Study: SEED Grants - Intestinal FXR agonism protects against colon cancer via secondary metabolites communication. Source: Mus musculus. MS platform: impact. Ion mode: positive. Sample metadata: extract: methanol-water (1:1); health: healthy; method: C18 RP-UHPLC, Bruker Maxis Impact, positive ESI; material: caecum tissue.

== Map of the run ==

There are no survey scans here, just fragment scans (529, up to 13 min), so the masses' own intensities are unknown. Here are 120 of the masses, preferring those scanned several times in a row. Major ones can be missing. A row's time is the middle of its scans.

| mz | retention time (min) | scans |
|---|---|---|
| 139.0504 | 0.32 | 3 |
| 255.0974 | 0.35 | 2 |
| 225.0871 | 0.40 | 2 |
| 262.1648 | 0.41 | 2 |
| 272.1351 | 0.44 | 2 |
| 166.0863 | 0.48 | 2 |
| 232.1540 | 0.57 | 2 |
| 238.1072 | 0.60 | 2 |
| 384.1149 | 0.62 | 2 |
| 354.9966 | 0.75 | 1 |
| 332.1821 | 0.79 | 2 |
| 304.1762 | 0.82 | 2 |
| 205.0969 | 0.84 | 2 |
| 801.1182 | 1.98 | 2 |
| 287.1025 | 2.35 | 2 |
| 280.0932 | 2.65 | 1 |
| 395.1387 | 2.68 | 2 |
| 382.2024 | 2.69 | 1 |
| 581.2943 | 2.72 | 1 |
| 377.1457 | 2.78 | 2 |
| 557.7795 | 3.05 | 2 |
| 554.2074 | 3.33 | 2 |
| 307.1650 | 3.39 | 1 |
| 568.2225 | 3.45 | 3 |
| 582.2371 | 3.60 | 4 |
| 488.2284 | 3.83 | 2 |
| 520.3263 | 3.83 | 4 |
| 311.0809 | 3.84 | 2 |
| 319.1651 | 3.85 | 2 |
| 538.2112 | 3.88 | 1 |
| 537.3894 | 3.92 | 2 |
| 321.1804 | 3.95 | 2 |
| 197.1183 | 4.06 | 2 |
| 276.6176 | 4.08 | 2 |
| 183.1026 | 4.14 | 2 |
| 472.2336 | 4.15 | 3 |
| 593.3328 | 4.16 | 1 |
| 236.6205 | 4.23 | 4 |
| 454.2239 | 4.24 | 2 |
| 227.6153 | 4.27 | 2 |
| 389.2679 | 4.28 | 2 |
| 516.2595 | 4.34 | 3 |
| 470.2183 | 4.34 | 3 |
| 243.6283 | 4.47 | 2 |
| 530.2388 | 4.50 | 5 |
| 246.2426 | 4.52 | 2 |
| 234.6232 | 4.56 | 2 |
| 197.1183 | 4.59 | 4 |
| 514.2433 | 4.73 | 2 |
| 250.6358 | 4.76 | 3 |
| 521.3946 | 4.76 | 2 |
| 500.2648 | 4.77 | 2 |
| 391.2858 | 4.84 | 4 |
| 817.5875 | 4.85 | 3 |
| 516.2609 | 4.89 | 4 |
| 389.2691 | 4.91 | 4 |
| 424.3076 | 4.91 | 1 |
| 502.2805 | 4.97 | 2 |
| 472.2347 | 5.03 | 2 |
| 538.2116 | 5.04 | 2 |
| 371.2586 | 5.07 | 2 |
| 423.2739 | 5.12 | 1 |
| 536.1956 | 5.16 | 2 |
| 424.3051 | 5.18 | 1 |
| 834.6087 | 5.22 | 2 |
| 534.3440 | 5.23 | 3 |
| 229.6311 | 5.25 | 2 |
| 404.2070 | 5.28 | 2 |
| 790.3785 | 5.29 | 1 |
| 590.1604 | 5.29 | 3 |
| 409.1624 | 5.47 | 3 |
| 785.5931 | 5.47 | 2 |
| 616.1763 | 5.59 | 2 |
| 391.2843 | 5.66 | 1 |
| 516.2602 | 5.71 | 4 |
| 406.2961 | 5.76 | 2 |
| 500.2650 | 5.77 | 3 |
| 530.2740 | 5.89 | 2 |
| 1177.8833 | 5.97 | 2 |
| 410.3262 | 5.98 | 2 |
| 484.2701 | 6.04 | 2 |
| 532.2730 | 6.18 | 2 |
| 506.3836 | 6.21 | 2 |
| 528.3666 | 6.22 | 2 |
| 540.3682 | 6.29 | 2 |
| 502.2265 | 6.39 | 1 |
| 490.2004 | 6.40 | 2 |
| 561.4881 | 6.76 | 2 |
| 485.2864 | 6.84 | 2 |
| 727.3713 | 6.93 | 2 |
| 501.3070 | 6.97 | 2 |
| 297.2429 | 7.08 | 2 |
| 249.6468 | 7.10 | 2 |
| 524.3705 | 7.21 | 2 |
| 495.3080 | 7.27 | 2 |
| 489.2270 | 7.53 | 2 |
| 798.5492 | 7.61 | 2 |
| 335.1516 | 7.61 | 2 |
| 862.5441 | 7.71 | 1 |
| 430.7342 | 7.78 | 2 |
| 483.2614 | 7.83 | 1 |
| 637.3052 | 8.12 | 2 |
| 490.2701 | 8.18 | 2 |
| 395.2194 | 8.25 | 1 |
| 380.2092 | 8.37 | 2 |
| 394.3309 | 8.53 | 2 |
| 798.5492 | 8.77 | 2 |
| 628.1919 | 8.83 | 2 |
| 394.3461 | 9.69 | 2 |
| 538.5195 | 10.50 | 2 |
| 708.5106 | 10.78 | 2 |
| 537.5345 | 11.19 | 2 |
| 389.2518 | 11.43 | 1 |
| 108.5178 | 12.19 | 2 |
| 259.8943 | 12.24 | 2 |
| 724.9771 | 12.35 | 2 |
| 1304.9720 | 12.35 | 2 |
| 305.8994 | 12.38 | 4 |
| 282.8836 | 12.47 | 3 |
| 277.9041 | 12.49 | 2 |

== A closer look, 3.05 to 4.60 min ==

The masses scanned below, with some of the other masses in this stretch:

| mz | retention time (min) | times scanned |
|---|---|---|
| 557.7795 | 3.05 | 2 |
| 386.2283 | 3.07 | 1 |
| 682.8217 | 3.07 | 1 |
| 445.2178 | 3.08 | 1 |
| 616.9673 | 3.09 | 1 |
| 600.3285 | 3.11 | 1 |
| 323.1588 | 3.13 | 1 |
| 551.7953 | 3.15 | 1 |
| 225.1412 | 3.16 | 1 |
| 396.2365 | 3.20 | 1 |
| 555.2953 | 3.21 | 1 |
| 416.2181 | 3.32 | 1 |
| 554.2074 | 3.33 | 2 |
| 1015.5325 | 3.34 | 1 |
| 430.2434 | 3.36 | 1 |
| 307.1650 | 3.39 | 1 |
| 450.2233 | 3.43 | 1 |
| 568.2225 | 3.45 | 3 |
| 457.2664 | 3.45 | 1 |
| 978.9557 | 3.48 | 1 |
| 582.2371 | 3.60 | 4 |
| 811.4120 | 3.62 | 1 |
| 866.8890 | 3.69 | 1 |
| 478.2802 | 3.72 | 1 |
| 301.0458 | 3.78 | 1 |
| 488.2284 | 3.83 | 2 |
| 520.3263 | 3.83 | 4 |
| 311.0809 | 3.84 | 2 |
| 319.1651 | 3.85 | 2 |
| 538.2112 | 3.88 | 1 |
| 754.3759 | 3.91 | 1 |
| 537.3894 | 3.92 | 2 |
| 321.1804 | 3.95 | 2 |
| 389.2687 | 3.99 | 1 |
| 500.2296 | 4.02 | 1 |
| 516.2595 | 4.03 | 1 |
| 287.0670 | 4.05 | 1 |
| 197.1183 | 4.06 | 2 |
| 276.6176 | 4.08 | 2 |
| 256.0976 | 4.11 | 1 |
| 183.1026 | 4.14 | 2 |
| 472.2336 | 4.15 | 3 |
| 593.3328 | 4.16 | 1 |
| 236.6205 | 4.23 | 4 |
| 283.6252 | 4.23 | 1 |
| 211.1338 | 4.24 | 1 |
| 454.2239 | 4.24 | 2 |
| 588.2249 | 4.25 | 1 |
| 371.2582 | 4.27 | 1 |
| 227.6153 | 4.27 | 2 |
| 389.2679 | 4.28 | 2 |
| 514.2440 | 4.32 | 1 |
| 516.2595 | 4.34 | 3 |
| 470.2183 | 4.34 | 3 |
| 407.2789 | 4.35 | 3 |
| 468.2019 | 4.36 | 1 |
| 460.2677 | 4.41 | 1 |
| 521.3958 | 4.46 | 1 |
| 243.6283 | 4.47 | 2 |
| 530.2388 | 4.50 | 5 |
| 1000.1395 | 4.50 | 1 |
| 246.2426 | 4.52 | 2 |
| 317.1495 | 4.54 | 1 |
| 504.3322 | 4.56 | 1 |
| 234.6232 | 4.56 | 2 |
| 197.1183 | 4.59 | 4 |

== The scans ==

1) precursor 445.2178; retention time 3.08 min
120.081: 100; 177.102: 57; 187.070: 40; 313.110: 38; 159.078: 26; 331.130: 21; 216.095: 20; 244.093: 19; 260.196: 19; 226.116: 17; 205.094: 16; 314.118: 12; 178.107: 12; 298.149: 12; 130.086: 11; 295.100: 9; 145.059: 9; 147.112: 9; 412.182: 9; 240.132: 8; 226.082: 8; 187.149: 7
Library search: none. No confident formula. Fragments with one fitting formula: 130.086 C6H12NO2+, 120.081 C8H10N+. Often a marker: 120.081 (phenylalanine immonium); isomers are possible.

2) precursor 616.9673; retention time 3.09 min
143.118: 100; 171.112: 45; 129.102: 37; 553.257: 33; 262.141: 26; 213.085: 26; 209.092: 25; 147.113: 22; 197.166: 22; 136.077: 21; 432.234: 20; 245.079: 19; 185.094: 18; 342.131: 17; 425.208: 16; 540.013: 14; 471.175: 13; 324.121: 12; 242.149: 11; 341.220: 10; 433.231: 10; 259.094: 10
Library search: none. No confident formula. Fragments with one fitting formula: 147.113 C6H15N2O2+, 143.118 C7H15N2O+.

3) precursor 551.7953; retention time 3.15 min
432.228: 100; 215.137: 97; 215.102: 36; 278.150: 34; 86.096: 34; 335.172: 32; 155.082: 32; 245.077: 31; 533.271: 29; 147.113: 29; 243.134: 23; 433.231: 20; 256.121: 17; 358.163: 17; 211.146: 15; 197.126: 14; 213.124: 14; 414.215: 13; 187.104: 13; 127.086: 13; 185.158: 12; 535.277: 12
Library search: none. No confident formula. Fragments with one fitting formula: 155.082 C7H11N2O2+, 147.113 C6H15N2O2+, 127.086 C6H11N2O+, 86.096 C5H12N+. Often a marker: 86.096 (leucine or isoleucine immonium); isomers are possible.

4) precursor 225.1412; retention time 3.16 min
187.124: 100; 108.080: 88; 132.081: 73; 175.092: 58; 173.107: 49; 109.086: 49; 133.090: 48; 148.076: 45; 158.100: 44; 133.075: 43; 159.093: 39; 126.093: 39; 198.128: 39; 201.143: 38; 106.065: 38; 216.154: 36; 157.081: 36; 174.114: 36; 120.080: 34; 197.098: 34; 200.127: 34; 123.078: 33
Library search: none. No confident formula. Fragments with one fitting formula: 106.065 C7H8N+.

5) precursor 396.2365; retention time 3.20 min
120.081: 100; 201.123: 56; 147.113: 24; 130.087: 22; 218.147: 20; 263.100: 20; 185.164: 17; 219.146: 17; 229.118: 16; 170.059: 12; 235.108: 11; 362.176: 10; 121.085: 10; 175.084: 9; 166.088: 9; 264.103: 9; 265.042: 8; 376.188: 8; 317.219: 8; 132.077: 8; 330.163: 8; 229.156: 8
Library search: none. No confident formula. Fragments with one fitting formula: 130.087 C6H12NO2+, 120.081 C8H10N+. Often a marker: 120.081 (phenylalanine immonium); isomers are possible.

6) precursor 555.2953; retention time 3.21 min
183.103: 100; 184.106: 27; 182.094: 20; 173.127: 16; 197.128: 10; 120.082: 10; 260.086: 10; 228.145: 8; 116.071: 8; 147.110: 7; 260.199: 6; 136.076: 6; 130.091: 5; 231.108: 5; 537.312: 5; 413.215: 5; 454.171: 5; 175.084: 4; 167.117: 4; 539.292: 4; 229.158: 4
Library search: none. No confident formula. Fragments with one fitting formula: 136.076 C8H10NO+, 116.071 C5H10NO2+.

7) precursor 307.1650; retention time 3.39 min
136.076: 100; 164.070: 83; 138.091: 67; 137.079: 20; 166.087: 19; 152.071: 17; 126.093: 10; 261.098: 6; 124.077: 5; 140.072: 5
Ion formula C16H23N2O4+; adduct and structure open. This ion alone may not settle the call.
Fragment ions: 124.077 = C7H10NO+ | 136.076 = C8H10NO+ | 138.091 = C8H12NO+ | 152.071 = C8H10NO2+ | 164.070 = C9H10NO2+ | 166.087 = C9H12NO2+

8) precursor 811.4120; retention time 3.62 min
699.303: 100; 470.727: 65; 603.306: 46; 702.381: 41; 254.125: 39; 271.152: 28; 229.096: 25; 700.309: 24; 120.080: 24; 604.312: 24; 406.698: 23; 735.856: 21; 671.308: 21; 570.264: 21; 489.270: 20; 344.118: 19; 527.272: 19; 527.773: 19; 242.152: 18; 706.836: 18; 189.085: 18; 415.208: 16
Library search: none. No confident formula. Fragments with one fitting formula: 120.080 C8H10N+. Often a marker: 120.080 (phenylalanine immonium); isomers are possible.

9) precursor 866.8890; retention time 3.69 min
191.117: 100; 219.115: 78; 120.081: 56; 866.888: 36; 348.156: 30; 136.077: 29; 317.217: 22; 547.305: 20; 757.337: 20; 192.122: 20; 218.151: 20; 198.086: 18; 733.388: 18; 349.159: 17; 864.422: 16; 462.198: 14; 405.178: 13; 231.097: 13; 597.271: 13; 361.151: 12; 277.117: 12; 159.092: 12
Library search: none. No confident formula. Fragments with one fitting formula: 159.092 C10H11N2+, 120.081 C8H10N+. Often a marker: 120.081 (phenylalanine immonium); isomers are possible.

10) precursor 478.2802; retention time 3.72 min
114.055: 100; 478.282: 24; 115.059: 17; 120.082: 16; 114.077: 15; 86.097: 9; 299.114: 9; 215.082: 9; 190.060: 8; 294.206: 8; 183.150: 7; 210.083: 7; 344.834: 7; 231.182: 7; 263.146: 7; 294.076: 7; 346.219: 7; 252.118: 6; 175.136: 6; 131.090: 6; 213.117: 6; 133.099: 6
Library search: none. No confident formula. Fragments with one fitting formula: 114.055 C5H8NO2+, 86.097 C5H12N+.

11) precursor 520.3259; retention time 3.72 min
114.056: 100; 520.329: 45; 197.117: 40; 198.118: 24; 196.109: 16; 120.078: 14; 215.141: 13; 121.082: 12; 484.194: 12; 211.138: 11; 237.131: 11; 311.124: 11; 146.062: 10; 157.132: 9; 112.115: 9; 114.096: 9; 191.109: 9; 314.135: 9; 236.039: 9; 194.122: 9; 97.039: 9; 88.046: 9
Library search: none. No confident formula. Fragments with one fitting formula: 97.039 C4H5N2O+.

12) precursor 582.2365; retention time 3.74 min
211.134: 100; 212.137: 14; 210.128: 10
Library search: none. Candidate ion formulas, none certain: C35H33N3NaO4+, score 0.10.

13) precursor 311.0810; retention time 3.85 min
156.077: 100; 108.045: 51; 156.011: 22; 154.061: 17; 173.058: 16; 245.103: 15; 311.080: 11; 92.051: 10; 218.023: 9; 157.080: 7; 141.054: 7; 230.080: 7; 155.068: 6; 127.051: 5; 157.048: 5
[M+H]+ of C12H14N4O4S, probably Sulfadimethoxine, COc1cc(NS(=O)(=O)c2ccc(N)cc2)nc(OC)n1. Likely class: Benzene and substituted derivatives.
Structure candidates for C12H14N4O4S [M+H]+, most likely first: Sulfadimethoxine, COc1cc(NS(=O)(=O)c2ccc(N)cc2)nc(OC)n1, p=78% | sulphamoprine, COc1cc(OC)nc(NS(=O)(=O)c2ccc(N)cc2)n1, p=9% | Sulfadoxine, COc1ncnc(NS(=O)(=O)c2ccc(N)cc2)c1OC, p=5% | other, p=8%
Fragment ions: 108.045 = C6H6NO+ | 127.051 = C5H7N2O2+ | 141.054 = C7H9O3+ | 154.061 = C6H8N3O2+ (piece *Nc1cc(OC)nc(OC)n1) | 156.011 = C6H6NO2S+ (piece *S(=O)(=O)c1ccc(N)cc1) | 156.077 = C6H10N3O2+ (piece *Nc1cc(OC)nc(OC)n1) | 173.058 = C9H7N3O+• | 218.023 = C6H8N3O4S+ (piece *S(=O)(=O)Nc1cc(OC)nc(OC)n1) | 245.103 = C12H13N4O2+ loss of H2O2S | 311.080 = C12H15N4O4S+ precursor

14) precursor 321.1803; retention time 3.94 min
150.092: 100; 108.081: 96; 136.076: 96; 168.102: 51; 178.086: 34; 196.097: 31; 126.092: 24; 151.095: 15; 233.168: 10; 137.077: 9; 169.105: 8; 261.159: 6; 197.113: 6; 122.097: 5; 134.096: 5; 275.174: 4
C17H25N2O4+; most likely C17H24N2O4 as [M+H]+. No structure assigned.
Fragment ions: 108.081 = C7H10N+ | 122.097 = C8H12N+ | 126.092 = C7H12NO+ | 134.096 = C9H12N+ | 136.076 = C8H10NO+ | 150.092 = C9H12NO+ | 168.102 = C9H14NO2+ | 178.086 = C10H12NO2+ | 196.097 = C10H14NO3+ | 261.159 = C15H21N2O2+ loss of C2H4O2

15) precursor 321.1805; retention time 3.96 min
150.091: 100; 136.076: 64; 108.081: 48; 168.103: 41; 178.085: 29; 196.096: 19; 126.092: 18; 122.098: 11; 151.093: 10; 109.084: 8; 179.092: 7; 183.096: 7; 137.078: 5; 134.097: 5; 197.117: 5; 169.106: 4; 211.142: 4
C17H25N2O4+; most likely C17H24N2O4 as [M+H]+. No structure assigned.
Fragment ions: 108.081 = C7H10N+ | 126.092 = C7H12NO+ | 134.097 = C9H12N+ | 136.076 = C8H10NO+ | 150.091 = C9H12NO+ | 168.103 = C9H14NO2+ | 196.096 = C10H14NO3+ | 197.117 = C11H17O3+

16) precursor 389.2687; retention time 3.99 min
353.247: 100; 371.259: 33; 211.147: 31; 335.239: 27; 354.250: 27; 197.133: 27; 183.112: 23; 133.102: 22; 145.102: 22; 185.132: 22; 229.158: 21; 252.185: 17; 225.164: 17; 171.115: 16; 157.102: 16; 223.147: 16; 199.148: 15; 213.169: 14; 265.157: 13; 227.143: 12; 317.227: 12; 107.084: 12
Ion formula C24H37O4+; adduct and structure open. Likely class: Steroids and steroid derivatives. A better scan would help confirm this.
Structure candidates, most likely first: CC(CCC(=O)O)C1CCC2C3C(O)C(O)C4CC(O)CCC4(C)C3CC(O)C12C as [M+H-2H2O]+, p=8% | 3,12-Diketocholanic acid, CC(CCC(=O)O)C1CCC2C3CCC4CC(=O)CCC4(C)C3CC(=O)C12C as [M+H]+, p=6% | other, p=86%
Fragment ions: 145.102 = C11H13+ | 185.132 = C14H17+ | 197.133 = C15H17+ | 199.148 = C15H19+ | 225.164 = C17H21+ | 227.143 = C16H19O+ | 229.158 = C16H21O+ | 317.227 = C24H29+ | 353.247 = C24H33O2+ loss of 2 H2O | 371.259 = C24H35O3+ loss of H2O

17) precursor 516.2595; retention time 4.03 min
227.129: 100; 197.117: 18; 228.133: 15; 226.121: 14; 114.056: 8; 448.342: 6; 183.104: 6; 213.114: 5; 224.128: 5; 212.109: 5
Tentative composition C28H38NO8+. A better scan would help confirm this.
Fragment ions: 114.056 = C5H8NO2+ | 197.117 = C11H17O3+ | 224.128 = C12H18NO3+ | 227.129 = C12H19O4+

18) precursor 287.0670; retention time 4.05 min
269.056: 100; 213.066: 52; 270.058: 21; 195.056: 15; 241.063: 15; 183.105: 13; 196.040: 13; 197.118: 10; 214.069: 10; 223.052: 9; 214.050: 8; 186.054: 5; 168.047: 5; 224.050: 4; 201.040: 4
C14H11N2O5+; most likely C14H10N2O5 as [M+H]+. No structure assigned.
Structure candidates for C14H10N2O5 [M+H]+, most likely first: Cinnabarin, Nc1c(C(=O)O)c2nc3c(CO)cccc3oc-2cc1=O, p=43% | O=C(O)c1cccc2[nH]c(-c3ccc(O)c(O)c3O)nc12, p=10% | Nc1c(CO)c2nc3c(C(=O)O)cccc3oc-2cc1=O, p=3% | other, p=44%
Fragment ions: 195.056 = C12H7N2O+ loss of C2H4O4 | 213.066 = C12H9N2O2+ loss of C2H2O3 | 214.050 = C12H8NO3+ loss of C2H3NO2 | 269.056 = C14H9N2O4+ loss of H2O

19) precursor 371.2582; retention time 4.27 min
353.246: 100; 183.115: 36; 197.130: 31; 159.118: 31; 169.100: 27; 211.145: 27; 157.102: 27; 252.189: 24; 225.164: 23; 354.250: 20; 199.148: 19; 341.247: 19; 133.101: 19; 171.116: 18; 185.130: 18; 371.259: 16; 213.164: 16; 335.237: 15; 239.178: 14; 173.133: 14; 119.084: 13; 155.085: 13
Ion formula C24H35O3+; adduct and structure open.
Fragment ions: 133.101 = C10H13+ | 155.085 = C12H11+ | 157.102 = C12H13+ | 159.118 = C12H15+ | 171.116 = C13H15+ | 173.133 = C13H17+ | 199.148 = C15H19+ | 213.164 = C16H21+ | 225.164 = C17H21+ | 239.178 = C18H23+ | 335.237 = C24H31O+ loss of 2 H2O | 341.247 = C23H33O2+ loss of CH2O | 353.246 = C24H33O2+ loss of H2O | 371.259 = C24H35O3+ precursor

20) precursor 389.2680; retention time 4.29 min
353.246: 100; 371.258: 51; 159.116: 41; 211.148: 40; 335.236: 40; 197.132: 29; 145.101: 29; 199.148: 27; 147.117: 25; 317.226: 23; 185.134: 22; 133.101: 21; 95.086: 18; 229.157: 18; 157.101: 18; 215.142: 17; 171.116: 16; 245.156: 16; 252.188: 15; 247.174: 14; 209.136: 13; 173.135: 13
Ion formula C24H37O4+; adduct and structure open. Likely class: Steroids and steroid derivatives.
Fragment ions: 95.086 = C7H11+ | 133.101 = C10H13+ | 145.101 = C11H13+ | 147.117 = C11H15+ | 157.101 = C12H13+ | 159.116 = C12H15+ | 199.148 = C15H19+ | 211.148 = C16H19+ | 252.188 = C19H24+• | 317.226 = C24H29+ | 335.236 = C24H31O+ loss of 3 H2O | 371.258 = C24H35O3+ loss of H2O

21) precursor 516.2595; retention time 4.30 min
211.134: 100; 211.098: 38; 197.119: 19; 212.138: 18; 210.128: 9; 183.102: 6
Tentative composition C28H38NO8+. A better scan would help confirm this.
Fragment ions: 183.102 = C10H15O3+ | 210.128 = C15H16N+ | 211.134 = C12H19O3+

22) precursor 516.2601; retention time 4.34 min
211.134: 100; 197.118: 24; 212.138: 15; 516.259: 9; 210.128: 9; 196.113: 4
Tentative composition C28H38NO8+. A better scan would help confirm this.
Fragment ions: 196.113 = C14H14N+ | 197.118 = C11H17O3+ | 210.128 = C15H16N+ | 211.134 = C12H19O3+ | 516.259 = C28H38NO8+ precursor

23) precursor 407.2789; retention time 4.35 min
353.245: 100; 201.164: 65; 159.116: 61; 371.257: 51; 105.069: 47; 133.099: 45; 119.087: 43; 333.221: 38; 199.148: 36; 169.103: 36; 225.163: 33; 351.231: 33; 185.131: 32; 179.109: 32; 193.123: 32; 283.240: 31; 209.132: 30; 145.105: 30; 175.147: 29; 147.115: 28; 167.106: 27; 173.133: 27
Ion formula C24H39O5+; adduct and structure open.

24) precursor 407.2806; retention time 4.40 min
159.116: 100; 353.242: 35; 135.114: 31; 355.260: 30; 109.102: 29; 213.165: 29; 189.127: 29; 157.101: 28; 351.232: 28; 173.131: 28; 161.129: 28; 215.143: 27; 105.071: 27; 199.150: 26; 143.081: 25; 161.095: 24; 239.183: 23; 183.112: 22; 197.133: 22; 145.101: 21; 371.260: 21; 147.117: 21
Ion formula C24H39O5+; adduct and structure open. A better scan would help confirm this.

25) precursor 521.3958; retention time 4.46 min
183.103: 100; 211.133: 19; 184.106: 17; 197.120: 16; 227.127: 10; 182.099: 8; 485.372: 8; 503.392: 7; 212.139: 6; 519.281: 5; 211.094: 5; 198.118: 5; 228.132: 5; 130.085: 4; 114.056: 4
Tentative composition C30H53N2O5+. A better scan would help confirm this.

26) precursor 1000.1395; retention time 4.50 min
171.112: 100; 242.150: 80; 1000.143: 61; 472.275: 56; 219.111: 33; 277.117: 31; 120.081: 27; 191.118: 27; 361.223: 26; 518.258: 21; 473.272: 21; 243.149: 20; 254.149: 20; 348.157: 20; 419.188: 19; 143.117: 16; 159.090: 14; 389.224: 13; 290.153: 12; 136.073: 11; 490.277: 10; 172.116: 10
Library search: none. No confident formula. Fragments with one fitting formula: 120.081 C8H10N+. Often a marker: 120.081 (phenylalanine immonium); isomers are possible.

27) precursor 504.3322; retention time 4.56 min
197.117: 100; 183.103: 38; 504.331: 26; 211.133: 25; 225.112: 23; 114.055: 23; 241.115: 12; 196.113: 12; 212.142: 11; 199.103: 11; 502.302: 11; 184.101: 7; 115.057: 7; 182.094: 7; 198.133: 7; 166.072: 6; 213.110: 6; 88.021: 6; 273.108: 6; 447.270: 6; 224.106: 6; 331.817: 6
Tentative composition C29H46NO6+.
Fragment ions: 114.055 = C5H8NO2+ | 196.113 = C14H14N+ | 197.117 = C11H17O3+ | 211.133 = C12H19O3+ | 225.112 = C12H17O4+ | 504.331 = C29H46NO6+ precursor

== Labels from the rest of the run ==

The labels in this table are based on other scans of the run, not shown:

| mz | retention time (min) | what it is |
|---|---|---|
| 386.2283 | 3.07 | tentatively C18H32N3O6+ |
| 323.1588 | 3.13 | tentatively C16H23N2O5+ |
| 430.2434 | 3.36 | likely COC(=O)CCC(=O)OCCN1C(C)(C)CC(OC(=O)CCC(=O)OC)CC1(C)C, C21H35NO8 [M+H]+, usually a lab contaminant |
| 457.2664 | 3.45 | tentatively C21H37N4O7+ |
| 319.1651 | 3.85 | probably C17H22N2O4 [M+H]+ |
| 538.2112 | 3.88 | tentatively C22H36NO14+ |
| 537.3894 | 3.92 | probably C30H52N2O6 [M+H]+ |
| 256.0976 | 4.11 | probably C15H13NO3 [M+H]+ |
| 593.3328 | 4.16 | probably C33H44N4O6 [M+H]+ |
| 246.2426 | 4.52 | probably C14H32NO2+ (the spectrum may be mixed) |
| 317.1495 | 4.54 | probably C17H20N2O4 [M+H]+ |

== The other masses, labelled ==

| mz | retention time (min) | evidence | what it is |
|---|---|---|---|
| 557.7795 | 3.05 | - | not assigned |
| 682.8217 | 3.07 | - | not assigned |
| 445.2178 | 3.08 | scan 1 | not assigned |
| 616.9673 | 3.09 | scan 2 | not assigned |
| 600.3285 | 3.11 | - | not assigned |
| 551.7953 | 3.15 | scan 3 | not assigned |
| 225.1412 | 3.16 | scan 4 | not assigned |
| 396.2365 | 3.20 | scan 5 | not assigned |
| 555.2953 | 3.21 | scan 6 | not assigned |
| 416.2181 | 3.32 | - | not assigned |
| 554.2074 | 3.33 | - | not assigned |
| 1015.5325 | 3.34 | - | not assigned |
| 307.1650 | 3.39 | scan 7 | probably C16H23N2O4+ |
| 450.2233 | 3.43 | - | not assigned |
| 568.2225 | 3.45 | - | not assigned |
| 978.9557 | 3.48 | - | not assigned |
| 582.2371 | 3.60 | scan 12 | not assigned |
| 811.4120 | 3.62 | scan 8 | not assigned |
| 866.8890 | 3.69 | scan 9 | not assigned |
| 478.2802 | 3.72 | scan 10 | not assigned |
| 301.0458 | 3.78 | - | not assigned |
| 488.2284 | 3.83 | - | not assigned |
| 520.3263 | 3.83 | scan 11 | not assigned |
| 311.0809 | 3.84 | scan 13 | likely Sulfadimethoxine, C12H14N4O4S [M+H]+, often an added standard |
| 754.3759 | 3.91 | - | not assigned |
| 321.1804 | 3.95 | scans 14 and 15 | probably C17H24N2O4 [M+H]+ |
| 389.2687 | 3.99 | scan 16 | probably C24H37O4+ |
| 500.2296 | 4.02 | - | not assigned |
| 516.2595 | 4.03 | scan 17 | tentatively C28H38NO8+ |
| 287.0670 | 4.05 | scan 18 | probably C14H10N2O5 [M+H]+ |
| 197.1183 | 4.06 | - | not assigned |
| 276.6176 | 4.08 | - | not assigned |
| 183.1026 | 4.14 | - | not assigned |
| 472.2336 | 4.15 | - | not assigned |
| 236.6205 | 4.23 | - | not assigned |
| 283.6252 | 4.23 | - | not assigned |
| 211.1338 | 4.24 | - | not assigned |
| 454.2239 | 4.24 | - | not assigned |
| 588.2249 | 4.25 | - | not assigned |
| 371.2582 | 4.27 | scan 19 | C24H35O3+ |
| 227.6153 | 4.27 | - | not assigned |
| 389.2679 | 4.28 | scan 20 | C24H37O4+ |
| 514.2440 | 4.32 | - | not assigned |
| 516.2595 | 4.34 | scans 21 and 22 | tentatively C28H38NO8+ |
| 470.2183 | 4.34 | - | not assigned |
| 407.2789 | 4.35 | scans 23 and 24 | probably C24H39O5+ |
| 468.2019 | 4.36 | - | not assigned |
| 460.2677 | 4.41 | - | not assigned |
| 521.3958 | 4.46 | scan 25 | tentatively C30H53N2O5+ |
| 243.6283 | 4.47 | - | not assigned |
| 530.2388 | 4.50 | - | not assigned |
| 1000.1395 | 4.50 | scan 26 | not assigned |
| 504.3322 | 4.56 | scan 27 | tentatively C29H46NO6+ |
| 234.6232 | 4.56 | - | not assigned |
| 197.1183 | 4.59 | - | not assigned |